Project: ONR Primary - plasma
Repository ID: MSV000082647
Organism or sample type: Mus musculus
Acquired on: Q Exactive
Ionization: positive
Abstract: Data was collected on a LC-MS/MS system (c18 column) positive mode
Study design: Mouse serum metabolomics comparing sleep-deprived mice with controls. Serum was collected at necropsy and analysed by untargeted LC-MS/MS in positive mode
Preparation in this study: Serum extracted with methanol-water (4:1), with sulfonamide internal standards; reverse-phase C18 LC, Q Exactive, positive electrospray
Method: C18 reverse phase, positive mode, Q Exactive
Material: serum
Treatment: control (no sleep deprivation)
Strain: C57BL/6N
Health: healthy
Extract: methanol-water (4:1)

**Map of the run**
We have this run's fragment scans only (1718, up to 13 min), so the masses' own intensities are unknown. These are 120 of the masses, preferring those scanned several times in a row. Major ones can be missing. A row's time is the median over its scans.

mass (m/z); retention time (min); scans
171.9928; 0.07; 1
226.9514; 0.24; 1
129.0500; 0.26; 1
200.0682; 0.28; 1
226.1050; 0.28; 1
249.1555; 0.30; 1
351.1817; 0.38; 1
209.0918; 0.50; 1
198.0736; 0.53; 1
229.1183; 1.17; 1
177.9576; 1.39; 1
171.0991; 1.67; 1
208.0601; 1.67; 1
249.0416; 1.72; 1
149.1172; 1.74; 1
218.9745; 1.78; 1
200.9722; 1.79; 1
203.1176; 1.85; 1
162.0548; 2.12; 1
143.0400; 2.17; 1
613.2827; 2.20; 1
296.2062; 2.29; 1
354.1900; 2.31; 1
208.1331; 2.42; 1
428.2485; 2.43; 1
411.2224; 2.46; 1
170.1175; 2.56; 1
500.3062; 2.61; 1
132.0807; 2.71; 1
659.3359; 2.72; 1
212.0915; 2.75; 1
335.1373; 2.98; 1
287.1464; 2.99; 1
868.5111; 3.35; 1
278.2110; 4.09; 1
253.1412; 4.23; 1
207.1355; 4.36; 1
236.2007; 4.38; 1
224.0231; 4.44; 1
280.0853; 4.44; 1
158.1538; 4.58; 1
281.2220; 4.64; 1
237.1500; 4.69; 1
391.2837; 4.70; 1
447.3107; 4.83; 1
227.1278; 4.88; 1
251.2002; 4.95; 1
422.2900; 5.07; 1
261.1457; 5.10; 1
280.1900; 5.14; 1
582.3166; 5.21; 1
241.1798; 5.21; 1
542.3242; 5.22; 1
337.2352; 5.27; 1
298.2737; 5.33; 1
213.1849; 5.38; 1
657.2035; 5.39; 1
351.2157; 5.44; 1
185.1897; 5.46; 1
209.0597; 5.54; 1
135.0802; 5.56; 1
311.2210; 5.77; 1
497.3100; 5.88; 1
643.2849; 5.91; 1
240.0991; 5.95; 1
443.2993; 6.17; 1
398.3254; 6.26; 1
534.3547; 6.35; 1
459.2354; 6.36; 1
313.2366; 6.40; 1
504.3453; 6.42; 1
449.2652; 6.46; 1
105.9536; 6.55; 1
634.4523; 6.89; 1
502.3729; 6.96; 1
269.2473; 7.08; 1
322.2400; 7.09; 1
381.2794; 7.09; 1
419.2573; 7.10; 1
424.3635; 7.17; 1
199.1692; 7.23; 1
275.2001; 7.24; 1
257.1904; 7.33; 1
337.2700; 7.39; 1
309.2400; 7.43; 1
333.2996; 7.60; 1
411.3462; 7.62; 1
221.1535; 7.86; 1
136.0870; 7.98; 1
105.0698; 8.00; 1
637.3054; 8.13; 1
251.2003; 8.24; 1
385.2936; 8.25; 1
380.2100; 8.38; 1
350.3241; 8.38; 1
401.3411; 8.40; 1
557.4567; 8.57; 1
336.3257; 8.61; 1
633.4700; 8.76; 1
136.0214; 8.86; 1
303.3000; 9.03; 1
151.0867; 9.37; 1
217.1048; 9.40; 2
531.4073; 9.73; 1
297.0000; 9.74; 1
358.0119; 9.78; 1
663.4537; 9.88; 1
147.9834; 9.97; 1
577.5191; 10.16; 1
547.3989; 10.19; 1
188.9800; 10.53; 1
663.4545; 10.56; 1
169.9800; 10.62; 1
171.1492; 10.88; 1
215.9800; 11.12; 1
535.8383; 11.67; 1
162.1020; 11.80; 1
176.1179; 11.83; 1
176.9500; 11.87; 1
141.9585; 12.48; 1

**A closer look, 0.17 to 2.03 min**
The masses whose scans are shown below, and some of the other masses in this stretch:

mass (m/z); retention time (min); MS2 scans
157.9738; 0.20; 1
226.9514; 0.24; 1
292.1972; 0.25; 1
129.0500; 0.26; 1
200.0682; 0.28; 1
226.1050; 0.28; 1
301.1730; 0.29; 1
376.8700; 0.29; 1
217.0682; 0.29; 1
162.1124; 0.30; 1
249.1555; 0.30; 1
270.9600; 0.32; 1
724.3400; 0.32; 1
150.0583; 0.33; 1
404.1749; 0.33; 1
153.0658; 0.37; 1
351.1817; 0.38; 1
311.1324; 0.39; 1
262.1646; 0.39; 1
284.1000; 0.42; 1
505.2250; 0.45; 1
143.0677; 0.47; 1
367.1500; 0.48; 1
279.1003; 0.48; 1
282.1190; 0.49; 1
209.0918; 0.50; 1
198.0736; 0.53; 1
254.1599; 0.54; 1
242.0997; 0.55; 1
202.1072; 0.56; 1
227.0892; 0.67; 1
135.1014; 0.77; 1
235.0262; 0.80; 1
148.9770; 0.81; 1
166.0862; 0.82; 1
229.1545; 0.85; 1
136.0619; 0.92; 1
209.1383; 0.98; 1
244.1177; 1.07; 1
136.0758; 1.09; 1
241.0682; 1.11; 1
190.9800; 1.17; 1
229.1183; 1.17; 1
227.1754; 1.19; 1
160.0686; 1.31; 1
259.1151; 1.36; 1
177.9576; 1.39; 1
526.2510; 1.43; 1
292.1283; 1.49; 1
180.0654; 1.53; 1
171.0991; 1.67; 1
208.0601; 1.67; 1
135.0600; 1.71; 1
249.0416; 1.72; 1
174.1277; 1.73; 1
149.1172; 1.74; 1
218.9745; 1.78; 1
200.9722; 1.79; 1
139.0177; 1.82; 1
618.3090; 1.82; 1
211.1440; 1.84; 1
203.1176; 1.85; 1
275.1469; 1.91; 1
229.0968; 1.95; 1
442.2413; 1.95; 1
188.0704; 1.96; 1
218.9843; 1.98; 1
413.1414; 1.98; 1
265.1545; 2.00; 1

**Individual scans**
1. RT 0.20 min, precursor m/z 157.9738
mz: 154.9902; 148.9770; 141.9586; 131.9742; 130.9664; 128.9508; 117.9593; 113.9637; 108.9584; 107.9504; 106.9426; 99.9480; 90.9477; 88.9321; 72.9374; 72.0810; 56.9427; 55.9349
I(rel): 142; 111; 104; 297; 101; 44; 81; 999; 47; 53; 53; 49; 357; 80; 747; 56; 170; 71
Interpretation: Likely inorganic or metal-containing ion.

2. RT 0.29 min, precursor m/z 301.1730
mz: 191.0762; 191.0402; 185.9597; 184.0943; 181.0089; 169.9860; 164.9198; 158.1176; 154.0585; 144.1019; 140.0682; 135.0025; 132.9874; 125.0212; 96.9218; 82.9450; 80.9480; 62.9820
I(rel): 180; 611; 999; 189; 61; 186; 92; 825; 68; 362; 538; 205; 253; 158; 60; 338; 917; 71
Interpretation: Tentative composition C12H26N2NaO5+. Another ion of the same compound would help confirm this. Some main peaks are unassigned, so the spectrum may be mixed.

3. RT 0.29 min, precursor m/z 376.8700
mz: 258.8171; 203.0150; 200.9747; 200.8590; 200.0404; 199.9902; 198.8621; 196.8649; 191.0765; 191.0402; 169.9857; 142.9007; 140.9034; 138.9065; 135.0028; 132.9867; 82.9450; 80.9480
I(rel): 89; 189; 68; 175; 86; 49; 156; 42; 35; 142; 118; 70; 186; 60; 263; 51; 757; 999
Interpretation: Likely inorganic or metal-containing ion.

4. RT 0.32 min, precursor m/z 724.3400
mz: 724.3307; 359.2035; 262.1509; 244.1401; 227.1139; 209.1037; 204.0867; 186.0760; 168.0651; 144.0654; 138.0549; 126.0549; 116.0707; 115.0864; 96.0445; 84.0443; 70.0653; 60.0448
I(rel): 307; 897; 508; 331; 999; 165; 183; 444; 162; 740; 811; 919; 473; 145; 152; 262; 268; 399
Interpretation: Small ions: 144.0654 C6H10NO3+, 138.0549 C7H8NO2+, 126.0549 C6H8NO2+, 116.0707 C5H10NO2+, 115.0864 C5H11N2O+, 96.0445 C5H6NO+, 84.0443 C4H6NO+, 70.0653 C4H8N+, 60.0448 C2H6NO+. Often a marker: 84.0443 (glutamate or glutamine fragment), 70.0653 (proline immonium); isomers are possible.

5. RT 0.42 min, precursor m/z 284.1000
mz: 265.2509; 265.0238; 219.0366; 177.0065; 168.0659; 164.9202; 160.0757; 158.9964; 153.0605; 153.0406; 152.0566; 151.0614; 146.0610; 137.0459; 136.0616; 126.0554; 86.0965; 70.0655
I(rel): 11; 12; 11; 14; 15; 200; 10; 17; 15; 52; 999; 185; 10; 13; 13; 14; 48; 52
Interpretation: Small ions: 151.0614 C6H7N4O+, 70.0655 C4H8N+.

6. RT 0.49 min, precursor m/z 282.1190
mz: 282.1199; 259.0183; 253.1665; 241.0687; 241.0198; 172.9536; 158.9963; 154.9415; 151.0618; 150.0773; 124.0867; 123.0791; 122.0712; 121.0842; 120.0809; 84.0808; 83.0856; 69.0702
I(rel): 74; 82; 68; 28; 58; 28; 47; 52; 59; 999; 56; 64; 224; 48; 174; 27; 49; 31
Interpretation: Tentative composition C11H16N5O4+.
Fragment ions: m/z 282.1199 C11H16N5O4+ precursor; m/z 151.0618 C6H7N4O+; m/z 150.0773 C6H8N5+; m/z 124.0867 C6H10N3+; m/z 122.0712 C6H8N3+; m/z 120.0809 C8H10N+; m/z 83.0856 C6H11+

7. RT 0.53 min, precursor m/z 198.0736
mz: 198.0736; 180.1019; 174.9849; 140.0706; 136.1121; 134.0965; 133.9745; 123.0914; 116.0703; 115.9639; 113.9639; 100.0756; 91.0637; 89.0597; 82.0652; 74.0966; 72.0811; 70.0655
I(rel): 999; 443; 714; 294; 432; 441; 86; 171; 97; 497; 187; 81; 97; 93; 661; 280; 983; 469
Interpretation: Ion formula C7H13NNaO4+; adduct and structure open. Another ion of the same compound would help confirm this.

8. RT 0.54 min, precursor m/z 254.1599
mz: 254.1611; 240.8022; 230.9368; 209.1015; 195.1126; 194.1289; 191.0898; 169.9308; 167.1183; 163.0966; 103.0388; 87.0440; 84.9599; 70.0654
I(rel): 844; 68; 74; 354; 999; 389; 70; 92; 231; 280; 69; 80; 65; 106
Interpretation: Tentative composition C11H20N5O2+. This scan alone may not settle the call.
Candidates for C11H19N5O2 [M+H]+, with the chance of each: Verpacamide A, NC(N)=NCCCC1NC(=O)C2CCCN2C1=O, p=37%; other, p=63%
Fragment ions: m/z 254.1611 C11H20N5O2+ precursor; m/z 195.1126 C10H15N2O2+ (CH5N3 lost); m/z 194.1289 C10H16N3O+ (CH4N2O lost); m/z 167.1183 C9H15N2O+ (C2H5N3O lost); m/z 87.0440 C4H7O2+; m/z 70.0654 C4H8N+

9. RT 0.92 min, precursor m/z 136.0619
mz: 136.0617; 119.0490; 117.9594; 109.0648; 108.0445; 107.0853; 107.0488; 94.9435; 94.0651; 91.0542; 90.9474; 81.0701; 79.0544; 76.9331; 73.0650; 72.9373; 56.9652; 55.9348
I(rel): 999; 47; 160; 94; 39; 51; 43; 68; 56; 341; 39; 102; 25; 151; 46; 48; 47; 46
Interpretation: Tentative composition C5H6N5+. The call may need more than this one scan.

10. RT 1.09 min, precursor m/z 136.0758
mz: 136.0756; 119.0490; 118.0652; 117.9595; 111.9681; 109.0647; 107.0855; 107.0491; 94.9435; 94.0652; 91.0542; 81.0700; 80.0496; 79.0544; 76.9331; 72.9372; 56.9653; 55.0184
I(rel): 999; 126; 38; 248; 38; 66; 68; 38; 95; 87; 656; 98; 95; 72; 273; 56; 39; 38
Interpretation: Ion formula C8H10NO+; adduct and structure open.
Fragment ions: m/z 136.0756 C8H10NO+ precursor; m/z 119.0490 C8H7O+ (NH3 lost); m/z 118.0652 C8H8N+ (H2O lost); m/z 109.0647 C7H9O+ (HCN lost); m/z 107.0491 C7H7O+ (CH3N lost); m/z 94.0652 C6H8N+ (C2H2O lost); m/z 91.0542 C7H7+ (CH3NO lost); m/z 81.0700 C6H9+ (C2HNO lost); m/z 80.0496 C5H6N+ (C3H4O lost); m/z 79.0544 C6H7+ (C2H3NO lost); m/z 55.0184 C3H3O+ (C5H7N lost)

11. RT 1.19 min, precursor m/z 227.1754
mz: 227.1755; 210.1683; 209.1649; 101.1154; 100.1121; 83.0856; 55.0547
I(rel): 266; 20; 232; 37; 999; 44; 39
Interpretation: Ion formula C12H23N2O2+; adduct and structure open.
Fragment ions: m/z 227.1755 C12H23N2O2+ precursor; m/z 209.1649 C12H21N2O+ (H2O lost); m/z 100.1121 C6H14N+; m/z 83.0856 C6H11+

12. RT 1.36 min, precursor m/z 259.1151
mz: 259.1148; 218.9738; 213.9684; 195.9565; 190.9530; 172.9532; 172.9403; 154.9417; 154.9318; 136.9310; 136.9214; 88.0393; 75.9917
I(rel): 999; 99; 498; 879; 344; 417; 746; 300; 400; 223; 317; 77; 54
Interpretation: Likely inorganic or metal-containing ion.

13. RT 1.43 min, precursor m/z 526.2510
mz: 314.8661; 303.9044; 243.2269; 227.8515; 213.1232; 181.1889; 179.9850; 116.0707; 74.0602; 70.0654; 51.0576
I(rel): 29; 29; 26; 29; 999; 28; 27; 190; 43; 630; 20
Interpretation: Ion formula C23H36N5O9+; adduct and structure open.
Fragment ions: m/z 213.1232 C10H17N2O3+; m/z 116.0707 C5H10NO2+; m/z 74.0602 C3H8NO+; m/z 70.0654 C4H8N+

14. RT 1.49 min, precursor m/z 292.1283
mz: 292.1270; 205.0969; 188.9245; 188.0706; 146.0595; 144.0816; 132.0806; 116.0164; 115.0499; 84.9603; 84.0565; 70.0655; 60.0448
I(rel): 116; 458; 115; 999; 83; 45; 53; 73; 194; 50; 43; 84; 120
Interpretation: [M+H]+ of C14H17N3O4; probably NC(CO)C(=O)NC(Cc1c[nH]c2ccccc12)C(=O)O or a near isomer. Class: Carboxylic acids and derivatives.
Fragment ions: m/z 292.1270 C14H18N3O4+ precursor; m/z 205.0969 C11H13N2O2+ (C3H5NO2 lost); m/z 188.0706 C11H10NO2+; m/z 146.0595 C9H8NO+; m/z 144.0816 C10H10N+; m/z 132.0806 C9H10N+; m/z 115.0499 C4H7N2O2+; m/z 84.0565 C3H6N3+; m/z 70.0655 C4H8N+; m/z 60.0448 C2H6NO+

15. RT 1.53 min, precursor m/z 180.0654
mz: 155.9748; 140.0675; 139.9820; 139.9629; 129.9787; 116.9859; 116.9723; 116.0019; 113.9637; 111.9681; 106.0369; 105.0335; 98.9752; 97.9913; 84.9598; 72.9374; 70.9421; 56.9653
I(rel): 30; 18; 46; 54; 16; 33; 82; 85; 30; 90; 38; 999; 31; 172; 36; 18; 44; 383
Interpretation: Ion formula C9H10NO3+; adduct and structure open. Class: Benzene and substituted derivatives.
Fragment ions: m/z 105.0335 C7H5O+ (C2H5NO2 lost)

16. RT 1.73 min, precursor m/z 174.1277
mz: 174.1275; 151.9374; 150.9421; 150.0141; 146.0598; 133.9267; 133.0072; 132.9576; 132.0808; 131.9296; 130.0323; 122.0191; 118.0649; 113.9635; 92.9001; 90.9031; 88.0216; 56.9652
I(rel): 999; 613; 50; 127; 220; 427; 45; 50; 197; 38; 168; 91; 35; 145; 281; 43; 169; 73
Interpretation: Tentative composition C12H16N+. Some main peaks are unassigned, so the spectrum may be mixed.

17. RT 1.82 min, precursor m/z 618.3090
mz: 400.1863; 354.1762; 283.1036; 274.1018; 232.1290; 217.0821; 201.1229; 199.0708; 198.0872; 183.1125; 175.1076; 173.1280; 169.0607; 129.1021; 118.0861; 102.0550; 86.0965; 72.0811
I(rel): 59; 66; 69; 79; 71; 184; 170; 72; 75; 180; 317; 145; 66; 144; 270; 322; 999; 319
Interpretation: Likely formula C25H43N7O11 ([M+H]+, ion C25H44N7O11+).
Fragment ions: m/z 283.1036 C11H15N4O5+; m/z 232.1290 C9H18N3O4+; m/z 217.0821 C8H13N2O5+; m/z 201.1229 C9H17N2O3+; m/z 199.0708 C8H11N2O4+; m/z 198.0872 C8H12N3O3+; m/z 183.1125 C9H15N2O2+; m/z 175.1076 C7H15N2O3+; m/z 173.1280 C8H17N2O2+; m/z 169.0607 C7H9N2O3+; m/z 129.1021 C6H13N2O+; m/z 118.0861 C5H12NO2+; m/z 102.0550 C4H8NO2+; m/z 86.0965 C5H12N+; m/z 72.0811 C4H10N+

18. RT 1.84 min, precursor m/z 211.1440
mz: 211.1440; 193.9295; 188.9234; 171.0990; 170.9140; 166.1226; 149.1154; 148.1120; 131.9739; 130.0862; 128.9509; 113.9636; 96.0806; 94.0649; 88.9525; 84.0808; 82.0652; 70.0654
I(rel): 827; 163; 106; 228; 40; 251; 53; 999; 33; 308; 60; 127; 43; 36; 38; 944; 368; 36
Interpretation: Likely formula C11H18N2O2 ([M+H]+, ion C11H19N2O2+). Class: Carboxylic acids and derivatives.
Fragment ions: m/z 211.1440 C11H19N2O2+ precursor; m/z 166.1226 C10H16NO+ (CH3NO lost); m/z 148.1120 C10H14N+ (CH5NO2 lost); m/z 130.0862 C6H12NO2+ (C5H7N lost); m/z 96.0806 C6H10N+; m/z 84.0808 C5H10N+; m/z 82.0652 C5H8N+

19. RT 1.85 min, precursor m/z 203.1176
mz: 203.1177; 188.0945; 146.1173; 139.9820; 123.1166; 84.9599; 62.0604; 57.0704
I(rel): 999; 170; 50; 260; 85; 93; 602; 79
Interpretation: Small ions: 123.1166 C9H15+, 62.0604 C2H8NO+, 57.0704 C4H9+.

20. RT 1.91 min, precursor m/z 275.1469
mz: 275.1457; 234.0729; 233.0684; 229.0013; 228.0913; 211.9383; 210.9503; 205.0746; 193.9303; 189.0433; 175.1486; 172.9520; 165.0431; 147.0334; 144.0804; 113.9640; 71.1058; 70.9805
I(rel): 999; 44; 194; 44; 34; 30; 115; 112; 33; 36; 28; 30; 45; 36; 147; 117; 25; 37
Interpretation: Ion formula C11H24NaO6+; adduct and structure open. Another ion of the same compound would help confirm this.

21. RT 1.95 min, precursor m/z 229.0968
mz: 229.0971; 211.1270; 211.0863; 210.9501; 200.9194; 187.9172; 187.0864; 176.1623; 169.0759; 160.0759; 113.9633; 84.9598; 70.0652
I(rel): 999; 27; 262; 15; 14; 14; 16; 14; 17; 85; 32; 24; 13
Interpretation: Ion formula C13H13N2O2+; adduct and structure open.
Candidates for C13H12N2O2 [M+H]+, with the chance of each: CC(=O)C1=NCCc2c1[nH]c1cc(O)ccc21 (in silico), p=10%; other, p=90%
Fragment ions: m/z 229.0971 C13H13N2O2+ precursor; m/z 211.0863 C13H11N2O+ (H2O lost); m/z 187.0864 C11H11N2O+ (C2H2O lost); m/z 169.0759 C11H9N2+ (C2H4O2 lost); m/z 160.0759 C10H10NO+ (C3H3NO lost); m/z 70.0652 C4H8N+

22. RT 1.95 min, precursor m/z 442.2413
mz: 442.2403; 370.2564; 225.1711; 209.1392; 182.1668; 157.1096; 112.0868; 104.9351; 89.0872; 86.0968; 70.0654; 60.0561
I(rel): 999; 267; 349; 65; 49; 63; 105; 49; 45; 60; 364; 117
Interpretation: Small ions: 112.0868 C5H10N3+, 86.0968 C5H12N+, 70.0654 C4H8N+. Often a marker: 86.0968 (leucine or isoleucine immonium), 70.0654 (proline immonium); isomers are possible.

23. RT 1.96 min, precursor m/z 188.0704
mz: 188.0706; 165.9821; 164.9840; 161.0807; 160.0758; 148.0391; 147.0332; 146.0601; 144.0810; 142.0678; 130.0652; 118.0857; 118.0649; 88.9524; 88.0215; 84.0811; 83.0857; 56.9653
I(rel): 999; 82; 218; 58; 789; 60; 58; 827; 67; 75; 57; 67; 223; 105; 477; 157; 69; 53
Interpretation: Ion formula C11H10NO2+; adduct and structure open.
Fragment ions: m/z 188.0706 C11H10NO2+ precursor; m/z 160.0758 C10H10NO+ (CO lost); m/z 148.0391 C8H6NO2+ (C3H4 lost); m/z 146.0601 C9H8NO+ (C2H2O lost); m/z 144.0810 C10H10N+ (CO2 lost); m/z 130.0652 C9H8N+ (C2H2O2 lost); m/z 118.0649 C8H8N+ (C3H2O2 lost)

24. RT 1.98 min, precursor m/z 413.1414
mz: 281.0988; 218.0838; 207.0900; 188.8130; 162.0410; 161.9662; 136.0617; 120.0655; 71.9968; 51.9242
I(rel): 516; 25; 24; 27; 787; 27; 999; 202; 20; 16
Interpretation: [M+H]+ of C15H20N6O8, probably N6-Threonylcarbamoyladenosine, CC(O)C(NC(=O)Nc1ncnc2c1ncn2C1OC(CO)C(O)C1O)C(=O)O.
Candidates for C15H20N6O8 [M+H]+, with the chance of each: N6-Threonylcarbamoyladenosine, CC(O)C(NC(=O)Nc1ncnc2c1ncn2C1OC(CO)C(O)C1O)C(=O)O, p=76%; other, p=24%
Fragment ions: m/z 281.0988 C10H13N6O4+; m/z 162.0410 C6H4N5O+; m/z 136.0617 C5H6N5+ protonated adenine; m/z 120.0655 C4H10NO3+

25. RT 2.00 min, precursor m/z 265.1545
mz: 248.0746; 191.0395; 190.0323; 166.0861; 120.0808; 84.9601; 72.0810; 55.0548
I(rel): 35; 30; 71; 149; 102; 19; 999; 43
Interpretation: [M+H]+ of C14H20N2O3; probably Valylphenylalanine, CC(C)C(N)C(=O)NC(Cc1ccccc1)C(=O)O or a near isomer. Class: Carboxylic acids and derivatives.
Fragment ions: m/z 166.0861 C9H12NO2+ (C5H9NO lost); m/z 120.0808 C8H10N+; m/z 72.0810 C4H10N+; m/z 55.0548 C4H7+

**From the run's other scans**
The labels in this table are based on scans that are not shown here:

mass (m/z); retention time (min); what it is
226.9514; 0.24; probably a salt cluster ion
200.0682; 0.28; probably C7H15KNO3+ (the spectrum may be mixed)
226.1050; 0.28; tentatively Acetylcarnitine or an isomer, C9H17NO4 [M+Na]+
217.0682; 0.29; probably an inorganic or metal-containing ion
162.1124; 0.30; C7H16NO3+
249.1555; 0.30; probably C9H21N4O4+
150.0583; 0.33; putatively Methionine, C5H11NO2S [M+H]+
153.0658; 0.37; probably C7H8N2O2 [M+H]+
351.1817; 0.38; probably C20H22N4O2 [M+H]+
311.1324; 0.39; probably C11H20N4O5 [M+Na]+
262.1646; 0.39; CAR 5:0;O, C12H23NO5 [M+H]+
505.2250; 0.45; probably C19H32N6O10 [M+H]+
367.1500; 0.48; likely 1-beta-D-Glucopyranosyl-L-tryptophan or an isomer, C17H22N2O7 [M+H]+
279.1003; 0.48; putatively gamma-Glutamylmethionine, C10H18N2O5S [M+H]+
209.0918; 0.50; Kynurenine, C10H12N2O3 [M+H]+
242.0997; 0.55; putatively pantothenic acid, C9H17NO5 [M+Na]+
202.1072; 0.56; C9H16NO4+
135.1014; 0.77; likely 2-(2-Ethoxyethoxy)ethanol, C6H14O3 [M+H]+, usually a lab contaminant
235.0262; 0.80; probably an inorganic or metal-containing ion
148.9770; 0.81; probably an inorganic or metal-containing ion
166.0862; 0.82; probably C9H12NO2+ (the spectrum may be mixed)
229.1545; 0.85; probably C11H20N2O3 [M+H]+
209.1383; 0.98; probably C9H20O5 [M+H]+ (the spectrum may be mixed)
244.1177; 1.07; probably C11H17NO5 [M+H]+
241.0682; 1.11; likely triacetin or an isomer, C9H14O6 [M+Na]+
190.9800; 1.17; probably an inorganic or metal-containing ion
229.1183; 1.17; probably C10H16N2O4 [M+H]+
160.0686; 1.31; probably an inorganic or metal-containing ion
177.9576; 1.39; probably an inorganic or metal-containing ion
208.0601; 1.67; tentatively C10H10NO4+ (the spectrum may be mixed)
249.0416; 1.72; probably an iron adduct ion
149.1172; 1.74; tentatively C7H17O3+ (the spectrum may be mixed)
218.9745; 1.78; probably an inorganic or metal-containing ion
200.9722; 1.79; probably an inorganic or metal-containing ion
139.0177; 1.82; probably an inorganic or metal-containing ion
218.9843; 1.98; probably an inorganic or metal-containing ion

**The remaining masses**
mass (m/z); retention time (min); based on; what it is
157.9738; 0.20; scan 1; probably an inorganic or metal-containing ion
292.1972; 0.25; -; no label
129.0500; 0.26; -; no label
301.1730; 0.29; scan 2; tentatively C12H26N2NaO5+ (the spectrum may be mixed)
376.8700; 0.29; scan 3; probably an inorganic or metal-containing ion
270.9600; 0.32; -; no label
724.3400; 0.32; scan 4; no label
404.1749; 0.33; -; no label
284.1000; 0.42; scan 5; no label
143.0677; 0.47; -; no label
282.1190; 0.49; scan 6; tentatively C11H16N5O4+
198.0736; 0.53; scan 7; probably C7H13NNaO4+
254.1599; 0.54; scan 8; tentatively C11H20N5O2+
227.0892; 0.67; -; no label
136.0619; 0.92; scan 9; tentatively C5H6N5+
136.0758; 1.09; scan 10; C8H10NO+
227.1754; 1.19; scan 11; C12H23N2O2+
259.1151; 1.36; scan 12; probably an inorganic or metal-containing ion
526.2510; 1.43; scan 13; C23H36N5O9+
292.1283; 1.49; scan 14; likely NC(CO)C(=O)NC(Cc1c[nH]c2ccccc12)C(=O)O or an isomer, C14H17N3O4 [M+H]+
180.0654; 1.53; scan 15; C9H10NO3+
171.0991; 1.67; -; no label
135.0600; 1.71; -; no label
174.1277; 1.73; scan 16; tentatively C12H16N+ (the spectrum may be mixed)
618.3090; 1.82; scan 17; probably C25H43N7O11 [M+H]+
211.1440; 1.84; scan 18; probably C11H18N2O2 [M+H]+
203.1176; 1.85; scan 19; no label
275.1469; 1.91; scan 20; probably C11H24NaO6+
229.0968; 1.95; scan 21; C13H13N2O2+
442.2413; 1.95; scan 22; no label
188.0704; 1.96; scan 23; C11H10NO2+
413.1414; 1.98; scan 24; likely N6-Threonylcarbamoyladenosine, C15H20N6O8 [M+H]+
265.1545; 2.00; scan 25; likely Valylphenylalanine or an isomer, C14H20N2O3 [M+H]+